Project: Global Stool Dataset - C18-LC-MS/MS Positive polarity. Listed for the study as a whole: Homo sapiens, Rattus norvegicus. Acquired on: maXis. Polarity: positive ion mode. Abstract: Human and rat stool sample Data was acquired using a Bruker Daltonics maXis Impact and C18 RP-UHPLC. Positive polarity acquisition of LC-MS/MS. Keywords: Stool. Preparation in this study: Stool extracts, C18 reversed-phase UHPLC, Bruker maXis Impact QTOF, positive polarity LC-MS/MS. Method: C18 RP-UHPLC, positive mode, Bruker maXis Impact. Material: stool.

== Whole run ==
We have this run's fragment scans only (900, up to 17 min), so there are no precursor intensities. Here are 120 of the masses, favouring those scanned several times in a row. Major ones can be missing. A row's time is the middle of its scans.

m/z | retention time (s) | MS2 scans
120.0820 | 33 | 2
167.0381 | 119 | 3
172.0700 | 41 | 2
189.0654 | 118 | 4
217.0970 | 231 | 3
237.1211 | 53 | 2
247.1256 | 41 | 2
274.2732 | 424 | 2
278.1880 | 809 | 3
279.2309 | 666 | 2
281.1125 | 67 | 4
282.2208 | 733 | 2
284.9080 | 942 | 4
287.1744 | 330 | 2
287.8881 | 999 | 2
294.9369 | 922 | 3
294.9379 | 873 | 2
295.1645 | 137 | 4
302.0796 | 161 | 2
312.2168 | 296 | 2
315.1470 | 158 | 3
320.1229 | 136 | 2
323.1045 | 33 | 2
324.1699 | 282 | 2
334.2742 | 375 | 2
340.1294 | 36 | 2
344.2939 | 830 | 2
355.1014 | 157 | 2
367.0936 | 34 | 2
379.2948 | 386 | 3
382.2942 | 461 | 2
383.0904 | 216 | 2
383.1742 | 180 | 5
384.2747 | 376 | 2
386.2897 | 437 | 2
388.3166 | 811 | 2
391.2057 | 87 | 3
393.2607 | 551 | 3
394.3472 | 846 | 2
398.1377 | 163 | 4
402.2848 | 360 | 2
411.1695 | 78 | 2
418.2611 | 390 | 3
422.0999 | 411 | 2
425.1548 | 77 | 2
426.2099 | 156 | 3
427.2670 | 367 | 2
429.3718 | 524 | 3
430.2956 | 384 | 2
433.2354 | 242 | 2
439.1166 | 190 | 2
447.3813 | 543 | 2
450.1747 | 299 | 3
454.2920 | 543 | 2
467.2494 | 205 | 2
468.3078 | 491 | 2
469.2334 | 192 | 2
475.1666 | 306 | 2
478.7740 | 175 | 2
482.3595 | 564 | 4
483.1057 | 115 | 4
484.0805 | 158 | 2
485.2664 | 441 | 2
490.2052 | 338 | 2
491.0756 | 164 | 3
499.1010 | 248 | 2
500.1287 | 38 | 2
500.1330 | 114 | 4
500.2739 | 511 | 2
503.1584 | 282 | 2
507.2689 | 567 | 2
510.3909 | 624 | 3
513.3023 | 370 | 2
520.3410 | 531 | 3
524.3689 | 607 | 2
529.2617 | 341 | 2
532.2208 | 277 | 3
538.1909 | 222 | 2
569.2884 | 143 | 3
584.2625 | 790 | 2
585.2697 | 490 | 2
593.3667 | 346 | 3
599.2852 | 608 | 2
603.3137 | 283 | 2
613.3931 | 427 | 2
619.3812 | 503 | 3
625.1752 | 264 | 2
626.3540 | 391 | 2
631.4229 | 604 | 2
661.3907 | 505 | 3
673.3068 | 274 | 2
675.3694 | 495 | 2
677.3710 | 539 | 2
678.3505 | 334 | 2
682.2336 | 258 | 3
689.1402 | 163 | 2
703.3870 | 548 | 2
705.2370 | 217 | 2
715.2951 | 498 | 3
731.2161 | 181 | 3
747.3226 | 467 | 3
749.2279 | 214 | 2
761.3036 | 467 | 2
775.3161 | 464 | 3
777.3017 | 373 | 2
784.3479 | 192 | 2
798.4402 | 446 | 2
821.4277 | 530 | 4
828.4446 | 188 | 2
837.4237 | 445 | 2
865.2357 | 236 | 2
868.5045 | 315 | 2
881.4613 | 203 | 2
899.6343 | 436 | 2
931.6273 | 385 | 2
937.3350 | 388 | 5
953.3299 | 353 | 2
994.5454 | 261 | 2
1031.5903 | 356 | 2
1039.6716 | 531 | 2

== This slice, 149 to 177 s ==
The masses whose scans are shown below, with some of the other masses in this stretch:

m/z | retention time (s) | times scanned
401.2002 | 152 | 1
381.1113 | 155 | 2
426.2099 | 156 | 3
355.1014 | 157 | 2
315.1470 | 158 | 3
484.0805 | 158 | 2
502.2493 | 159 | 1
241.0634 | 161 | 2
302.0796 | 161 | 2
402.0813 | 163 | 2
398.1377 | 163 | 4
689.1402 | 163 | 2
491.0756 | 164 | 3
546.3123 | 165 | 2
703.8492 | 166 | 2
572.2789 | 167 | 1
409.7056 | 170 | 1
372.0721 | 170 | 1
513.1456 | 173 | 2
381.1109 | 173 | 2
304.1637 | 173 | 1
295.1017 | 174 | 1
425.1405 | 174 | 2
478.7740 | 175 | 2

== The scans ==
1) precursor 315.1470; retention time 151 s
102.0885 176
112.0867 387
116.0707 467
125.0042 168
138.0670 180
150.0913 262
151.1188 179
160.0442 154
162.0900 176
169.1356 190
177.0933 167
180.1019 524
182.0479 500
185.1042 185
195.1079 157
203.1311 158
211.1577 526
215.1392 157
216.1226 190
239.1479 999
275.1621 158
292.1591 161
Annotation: By mass alone: 150.0913 C9H12NO+, 116.0707 C5H10NO2+. Formula: undetermined. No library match.

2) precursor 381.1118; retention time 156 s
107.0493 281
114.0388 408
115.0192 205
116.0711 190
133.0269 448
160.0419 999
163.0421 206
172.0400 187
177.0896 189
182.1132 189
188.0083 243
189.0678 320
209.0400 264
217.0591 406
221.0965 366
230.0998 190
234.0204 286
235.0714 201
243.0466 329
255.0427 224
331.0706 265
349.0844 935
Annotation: Best ion formula, uncertain: C17H21N2O6S+. (p = 0.53).
Peaks: 349.0844: C16H17N2O5S+ (CH4O lost) | 255.0427: C10H11N2O4S+ (C7H10O2 lost) | 243.0466: C14H11O2S+ (C3H10N2O4 lost) | 235.0714: C11H11N2O4+ (C6H10O2S lost) | 234.0204: C11H8NO3S+ (C6H13NO3 lost) | 230.0998: C14H16NS+ (C3H5NO6 lost) | 221.0965: C16H13O+ | 217.0591: C11H9N2O3+ (C6H12O3S lost) | 209.0400: C14H9S+ | 189.0678: C7H13N2O2S+ (C10H8O4 lost) | 177.0896: C11H13O2+ | 163.0421: C6H11O3S+ | 160.0419: C6H10NO2S+ | 116.0711: C5H10NO2+ | 107.0493: C7H7O+

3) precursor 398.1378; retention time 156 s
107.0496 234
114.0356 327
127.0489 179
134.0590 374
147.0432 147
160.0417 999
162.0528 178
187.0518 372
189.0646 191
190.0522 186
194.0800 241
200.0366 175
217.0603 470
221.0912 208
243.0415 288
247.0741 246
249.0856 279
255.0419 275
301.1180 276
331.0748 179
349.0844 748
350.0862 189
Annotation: Best ion formula, uncertain: C17H24N3O6S+. (p = 0.70).
Peaks: 349.0844: C16H17N2O5S+ | 331.0748: C16H15N2O4S+ | 301.1180: C16H17N2O4+ | 255.0419: C10H11N2O4S+ (C7H13NO2 lost) | 249.0856: C12H13N2O4+ (C5H11NO2S lost) | 247.0741: C9H15N2O4S+ (C8H9NO2 lost) | 243.0415: C9H11N2O4S+ (C8H13NO2 lost) | 221.0912: C11H13N2O3+ (C6H11NO3S lost) | 217.0603: C11H9N2O3+ (C6H15NO3S lost) | 200.0366: C8H10NO3S+ (C9H14N2O3 lost) | 194.0800: C10H12NO3+ | 190.0522: C7H12NO3S+ | 189.0646: C10H9N2O2+ | 160.0417: C6H10NO2S+ | 147.0432: C9H7O2+ | 134.0590: C8H8NO+ | 127.0489: C5H7N2O2+ | 107.0496: C7H7O+

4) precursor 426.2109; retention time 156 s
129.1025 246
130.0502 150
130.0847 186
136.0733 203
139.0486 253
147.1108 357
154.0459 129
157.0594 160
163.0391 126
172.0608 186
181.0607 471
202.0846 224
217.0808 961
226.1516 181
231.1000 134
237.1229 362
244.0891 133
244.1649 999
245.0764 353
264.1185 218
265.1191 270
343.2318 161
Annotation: By mass alone: 157.0594 C6H9N2O3+, 130.0502 C5H8NO3+, 129.1025 C6H13N2O+. Formula: undetermined. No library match.

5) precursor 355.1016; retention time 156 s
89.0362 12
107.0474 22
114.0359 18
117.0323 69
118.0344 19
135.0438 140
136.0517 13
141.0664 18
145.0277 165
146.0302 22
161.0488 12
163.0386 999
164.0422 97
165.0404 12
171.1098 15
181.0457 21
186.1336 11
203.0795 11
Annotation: Putatively Chlorogenic Acid (C16H18O9, [M+H]+): O=C(C=Cc1ccc(O)c(O)c1)OC1CC(O)(C(=O)O)CC(O)C1O The spectrum does not separate it from Cryptochlorogenic acid (O=C(C=Cc1ccc(O)c(O)c1)OC1C(O)CC(O)(C(=O)O)CC1O).
Peaks: 163.0386: C9H7O3+ (C7H12O6 lost) | 145.0277: C9H5O2+ | 135.0438: C8H7O2+ | 117.0323: C8H5O+

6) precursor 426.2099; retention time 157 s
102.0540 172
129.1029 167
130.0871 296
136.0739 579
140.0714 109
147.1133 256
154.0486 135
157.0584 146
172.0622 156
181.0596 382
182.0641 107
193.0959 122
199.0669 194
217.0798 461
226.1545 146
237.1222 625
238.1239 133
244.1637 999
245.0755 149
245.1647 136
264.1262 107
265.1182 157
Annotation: By mass alone: 102.0540 C4H8NO2+. Formula: undetermined. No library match.

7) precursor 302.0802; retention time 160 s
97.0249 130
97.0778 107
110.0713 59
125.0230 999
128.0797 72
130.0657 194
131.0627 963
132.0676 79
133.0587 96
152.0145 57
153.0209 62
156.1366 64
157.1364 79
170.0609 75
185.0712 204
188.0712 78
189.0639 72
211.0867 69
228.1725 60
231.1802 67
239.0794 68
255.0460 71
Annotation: By mass alone: 125.0230 C6H5O3+. Formula: undetermined. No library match.

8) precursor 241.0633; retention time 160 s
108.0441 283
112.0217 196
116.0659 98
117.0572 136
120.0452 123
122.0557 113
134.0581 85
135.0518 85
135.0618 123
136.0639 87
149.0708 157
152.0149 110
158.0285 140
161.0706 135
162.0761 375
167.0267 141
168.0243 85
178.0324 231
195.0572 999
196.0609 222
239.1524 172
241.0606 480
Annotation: Best ion formula, uncertain: C10H13N2O3S+. (p = 0.57).
Peaks: 241.0606: C10H13N2O3S+ (precursor) | 195.0572: C9H11N2OS+ (CH2O2 lost) | 178.0324: C9H8NOS+ (CH5NO2 lost) | 167.0267: C7H7N2OS+ (C3H6O2 lost) | 161.0706: C9H9N2O+ (CH4O2S lost) | 149.0708: C8H9N2O+ (C2H4O2S lost) | 117.0572: C8H7N+• | 112.0217: C5H6NS+ (C5H7NO3 lost) | 108.0441: C6H6NO+ (C4H7NO2S lost)

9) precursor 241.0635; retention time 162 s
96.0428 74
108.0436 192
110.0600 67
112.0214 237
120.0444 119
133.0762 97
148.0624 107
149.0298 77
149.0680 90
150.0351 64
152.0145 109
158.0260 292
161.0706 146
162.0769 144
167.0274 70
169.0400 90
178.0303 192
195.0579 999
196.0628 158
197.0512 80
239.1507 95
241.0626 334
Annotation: Mass differences fit CH2O2 to 195.0579, C5H7NO3 to 112.0214. Ranked ion formulas (unconfirmed): C10H13N2O3S+ 0.91. Top candidate: [M+H]+ of C10H12N2O3S. Under C10H13N2O3S+: assigned ions: 195.0579 C9H11N2OS+, 167.0274 C7H7N2OS+, 161.0706 C9H9N2O+, 158.0260 C6H8NO2S+, 133.0762 C8H9N2+, 120.0444 C7H6NO+, 112.0214 C5H6NS+, 110.0600 C6H8NO+, 108.0436 C6H6NO+. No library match.

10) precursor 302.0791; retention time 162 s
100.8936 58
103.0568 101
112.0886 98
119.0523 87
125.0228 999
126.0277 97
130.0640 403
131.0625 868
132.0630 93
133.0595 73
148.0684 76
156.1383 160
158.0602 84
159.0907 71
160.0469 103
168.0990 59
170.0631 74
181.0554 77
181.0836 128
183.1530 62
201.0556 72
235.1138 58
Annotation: By mass alone: 159.0907 C10H11N2+, 130.0640 C9H8N+. Formula: undetermined. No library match.

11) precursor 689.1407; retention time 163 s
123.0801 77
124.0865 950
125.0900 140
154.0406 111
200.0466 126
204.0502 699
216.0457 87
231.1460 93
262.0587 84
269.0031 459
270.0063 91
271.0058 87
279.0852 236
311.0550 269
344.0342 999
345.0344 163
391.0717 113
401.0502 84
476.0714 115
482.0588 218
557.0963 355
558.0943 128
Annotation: Mass differences fit C5H8O4 to 557.0963. By mass alone: 123.0801 C8H11O+. Formula: undetermined. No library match.

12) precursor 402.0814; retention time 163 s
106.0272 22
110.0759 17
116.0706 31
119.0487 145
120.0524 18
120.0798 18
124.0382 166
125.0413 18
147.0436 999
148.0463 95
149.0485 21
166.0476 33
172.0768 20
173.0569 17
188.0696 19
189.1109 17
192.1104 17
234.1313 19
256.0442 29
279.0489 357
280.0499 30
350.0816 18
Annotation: Likely formula C19H15NO9 ([M+H]+, ion C19H16NO9+). (p = 0.95).
Chance of each structure for C19H15NO9 [M+H]+: O=C(C=Cc1ccc(O)cc1)OC(C(=O)O)C(OC(=O)c1cccnc1)C(=O)O (in silico): 21% | something else: 79%
Peaks: 279.0489: C13H11O7+ (C6H5NO2 lost) | 147.0436: C9H7O2+ | 124.0382: C6H6NO2+ | 119.0487: C8H7O+

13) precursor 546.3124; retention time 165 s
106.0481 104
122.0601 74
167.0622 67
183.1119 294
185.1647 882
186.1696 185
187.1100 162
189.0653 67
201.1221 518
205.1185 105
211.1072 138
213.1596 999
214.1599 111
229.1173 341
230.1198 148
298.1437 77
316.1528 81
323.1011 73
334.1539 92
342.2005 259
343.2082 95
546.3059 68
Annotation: Likely formula C24H43N5O9 ([M+H]+, ion C24H44N5O9+). (p = 0.95).
Peaks: 546.3059: C24H44N5O9+ (precursor) | 342.2005: C16H28N3O5+ | 334.1539: C8H24N5O9+ | 298.1437: C18H20NO3+ | 229.1173: C10H17N2O4+ | 213.1596: C11H21N2O2+ | 211.1072: C10H15N2O3+ | 205.1185: C8H17N2O4+ | 201.1221: C9H17N2O3+ | 189.0653: C10H9N2O2+ | 187.1100: C11H13N3+• | 185.1647: C10H21N2O+ | 183.1119: C9H15N2O2+ | 122.0601: C7H8NO+

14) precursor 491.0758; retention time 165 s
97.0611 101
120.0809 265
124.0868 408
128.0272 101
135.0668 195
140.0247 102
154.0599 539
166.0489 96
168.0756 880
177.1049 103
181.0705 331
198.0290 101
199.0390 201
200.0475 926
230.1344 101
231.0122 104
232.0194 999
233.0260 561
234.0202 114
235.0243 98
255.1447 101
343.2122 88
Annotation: By mass alone: 168.0756 C7H10N3O2+, 154.0599 C6H8N3O2+, 120.0809 C8H10N+. Formula: undetermined. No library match.

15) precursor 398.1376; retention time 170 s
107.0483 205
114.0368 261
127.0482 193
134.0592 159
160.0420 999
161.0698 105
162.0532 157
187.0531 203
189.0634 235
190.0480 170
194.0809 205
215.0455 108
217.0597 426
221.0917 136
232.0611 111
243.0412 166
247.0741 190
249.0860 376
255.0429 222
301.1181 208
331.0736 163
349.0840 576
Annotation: Best ion formula, uncertain: C17H24N3O6S+. (p = 0.70).
Peaks: 349.0840: C16H17N2O5S+ | 331.0736: C16H15N2O4S+ | 301.1181: C16H17N2O4+ | 255.0429: C10H11N2O4S+ (C7H13NO2 lost) | 249.0860: C12H13N2O4+ (C5H11NO2S lost) | 247.0741: C9H15N2O4S+ (C8H9NO2 lost) | 243.0412: C9H11N2O4S+ (C8H13NO2 lost) | 232.0611: C15H8N2O+• | 221.0917: C11H13N2O3+ (C6H11NO3S lost) | 217.0597: C11H9N2O3+ (C6H15NO3S lost) | 194.0809: C10H12NO3+ | 161.0698: C9H9N2O+ | 160.0420: C6H10NO2S+ | 134.0592: C8H8NO+ | 114.0368: C5H8NS+ | 107.0483: C7H7O+

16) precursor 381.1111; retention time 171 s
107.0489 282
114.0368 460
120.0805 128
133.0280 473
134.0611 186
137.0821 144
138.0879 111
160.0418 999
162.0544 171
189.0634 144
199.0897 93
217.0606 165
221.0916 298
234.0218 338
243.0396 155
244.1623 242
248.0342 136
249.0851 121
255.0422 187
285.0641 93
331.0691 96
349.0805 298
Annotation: Likely formula C17H20N2O6S ([M+H]+, ion C17H21N2O6S+). (p = 0.92).
Chance of each structure for C17H20N2O6S [M+H]+: COC1(NC(=O)COc2ccccc2)C(=O)N2C(C(=O)O)C(C)(C)SC21: 12% | COC(C(=O)NC1C(=O)N2C1SC(C)(C)C2C(=O)O)c1ccc(O)cc1 (in silico): 6% | COC(C(=O)NC1C(=O)N2C1SC(C)(C)C2C(=O)O)c1ccccc1O (in silico): 5% | COC1(NC(=O)C(O)c2ccccc2)C(=O)N2C(C(=O)O)C(C)(C)SC21: 4% | something else: 73%
Peaks: 255.0422: C10H11N2O4S+ (C7H10O2 lost) | 249.0851: C12H13N2O4+ (C5H8O2S lost) | 243.0396: C12H7N2O4+ | 234.0218: C11H8NO3S+ (C6H13NO3 lost) | 221.0916: C11H13N2O3+ (C6H8O3S lost) | 217.0606: C11H9N2O3+ (C6H12O3S lost) | 199.0897: C9H15N2OS+ (C8H6O5 lost) | 162.0544: C9H8NO2+ | 160.0418: C6H10NO2S+ | 137.0821: C8H11NO+• | 133.0280: C8H5O2+ | 120.0805: C8H10N+ | 114.0368: C5H8NS+ | 107.0489: C7H7O+

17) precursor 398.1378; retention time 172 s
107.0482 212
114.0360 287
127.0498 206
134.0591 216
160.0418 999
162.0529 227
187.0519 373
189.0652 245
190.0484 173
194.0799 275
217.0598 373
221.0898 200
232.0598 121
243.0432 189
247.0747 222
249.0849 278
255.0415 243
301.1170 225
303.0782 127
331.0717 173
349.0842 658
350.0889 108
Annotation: Best ion formula, uncertain: C17H24N3O6S+. (p = 0.70).
Peaks: 349.0842: C16H17N2O5S+ | 331.0717: C16H15N2O4S+ | 303.0782: C15H15N2O3S+ | 301.1170: C16H17N2O4+ | 255.0415: C10H11N2O4S+ (C7H13NO2 lost) | 249.0849: C12H13N2O4+ (C5H11NO2S lost) | 247.0747: C9H15N2O4S+ (C8H9NO2 lost) | 243.0432: C9H11N2O4S+ (C8H13NO2 lost) | 217.0598: C11H9N2O3+ (C6H15NO3S lost) | 194.0799: C10H12NO3+ | 190.0484: C10H8NO3+ | 189.0652: C10H9N2O2+ | 187.0519: C7H11N2O2S+ | 160.0418: C6H10NO2S+ | 134.0591: C8H8NO+ | 127.0498: C5H7N2O2+ | 114.0360: C5H8NS+ | 107.0482: C7H7O+

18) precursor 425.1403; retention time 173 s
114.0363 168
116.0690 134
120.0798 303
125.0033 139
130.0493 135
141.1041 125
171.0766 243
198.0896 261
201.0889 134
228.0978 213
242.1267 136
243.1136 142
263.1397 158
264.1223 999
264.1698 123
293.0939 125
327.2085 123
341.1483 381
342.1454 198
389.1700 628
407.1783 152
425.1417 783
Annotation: By mass alone: 130.0493 C5H8NO3+, 120.0798 C8H10N+. Formula: undetermined. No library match.

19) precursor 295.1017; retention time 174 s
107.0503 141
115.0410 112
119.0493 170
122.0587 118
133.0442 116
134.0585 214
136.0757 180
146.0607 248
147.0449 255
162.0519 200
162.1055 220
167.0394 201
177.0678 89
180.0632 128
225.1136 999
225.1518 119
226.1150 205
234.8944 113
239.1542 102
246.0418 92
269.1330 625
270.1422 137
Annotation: Formula: undetermined. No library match.

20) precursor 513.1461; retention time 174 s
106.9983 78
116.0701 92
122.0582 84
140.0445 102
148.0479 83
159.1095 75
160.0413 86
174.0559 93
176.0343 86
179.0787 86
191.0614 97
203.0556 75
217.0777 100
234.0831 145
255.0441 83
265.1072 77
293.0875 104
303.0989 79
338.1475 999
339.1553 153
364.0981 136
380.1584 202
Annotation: By mass alone: 140.0445 C5H6N3O2+, 116.0701 C5H10NO2+. Formula: undetermined. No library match.

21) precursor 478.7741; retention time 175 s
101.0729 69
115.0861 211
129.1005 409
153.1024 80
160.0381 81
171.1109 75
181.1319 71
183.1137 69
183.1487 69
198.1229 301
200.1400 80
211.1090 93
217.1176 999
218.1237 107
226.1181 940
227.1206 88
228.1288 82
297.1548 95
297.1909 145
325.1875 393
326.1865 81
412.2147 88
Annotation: By mass alone: 153.1024 C8H13N2O+, 115.0861 C5H11N2O+. Formula: undetermined. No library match.

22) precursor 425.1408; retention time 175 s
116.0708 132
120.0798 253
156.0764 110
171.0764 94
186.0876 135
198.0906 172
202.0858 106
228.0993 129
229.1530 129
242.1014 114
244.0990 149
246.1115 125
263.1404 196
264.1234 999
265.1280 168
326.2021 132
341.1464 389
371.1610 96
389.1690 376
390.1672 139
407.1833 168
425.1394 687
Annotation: By mass alone: 120.0798 C8H10N+, 116.0708 C5H10NO2+. Formula: undetermined. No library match.

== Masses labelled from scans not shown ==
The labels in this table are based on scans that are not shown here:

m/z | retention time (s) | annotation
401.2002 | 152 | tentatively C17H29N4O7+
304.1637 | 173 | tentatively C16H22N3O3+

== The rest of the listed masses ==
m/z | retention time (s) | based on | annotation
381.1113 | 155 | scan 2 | tentatively C17H21N2O6S+
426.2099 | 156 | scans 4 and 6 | no label
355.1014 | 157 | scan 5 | putatively Chlorogenic Acid or an isomer, C16H18O9 [M+H]+
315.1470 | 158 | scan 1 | no label
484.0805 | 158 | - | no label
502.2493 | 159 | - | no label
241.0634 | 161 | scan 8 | tentatively C10H13N2O3S+
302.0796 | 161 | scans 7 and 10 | no label
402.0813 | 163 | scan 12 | probably C19H15NO9 [M+H]+
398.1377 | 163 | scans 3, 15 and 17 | tentatively C17H24N3O6S+
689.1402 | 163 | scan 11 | no label
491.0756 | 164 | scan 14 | no label
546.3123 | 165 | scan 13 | probably C24H43N5O9 [M+H]+
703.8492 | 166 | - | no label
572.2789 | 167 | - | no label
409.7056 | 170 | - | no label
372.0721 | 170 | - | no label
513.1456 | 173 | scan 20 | no label
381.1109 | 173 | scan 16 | probably C17H20N2O6S [M+H]+
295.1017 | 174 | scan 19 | no label
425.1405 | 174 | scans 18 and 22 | no label
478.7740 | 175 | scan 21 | no label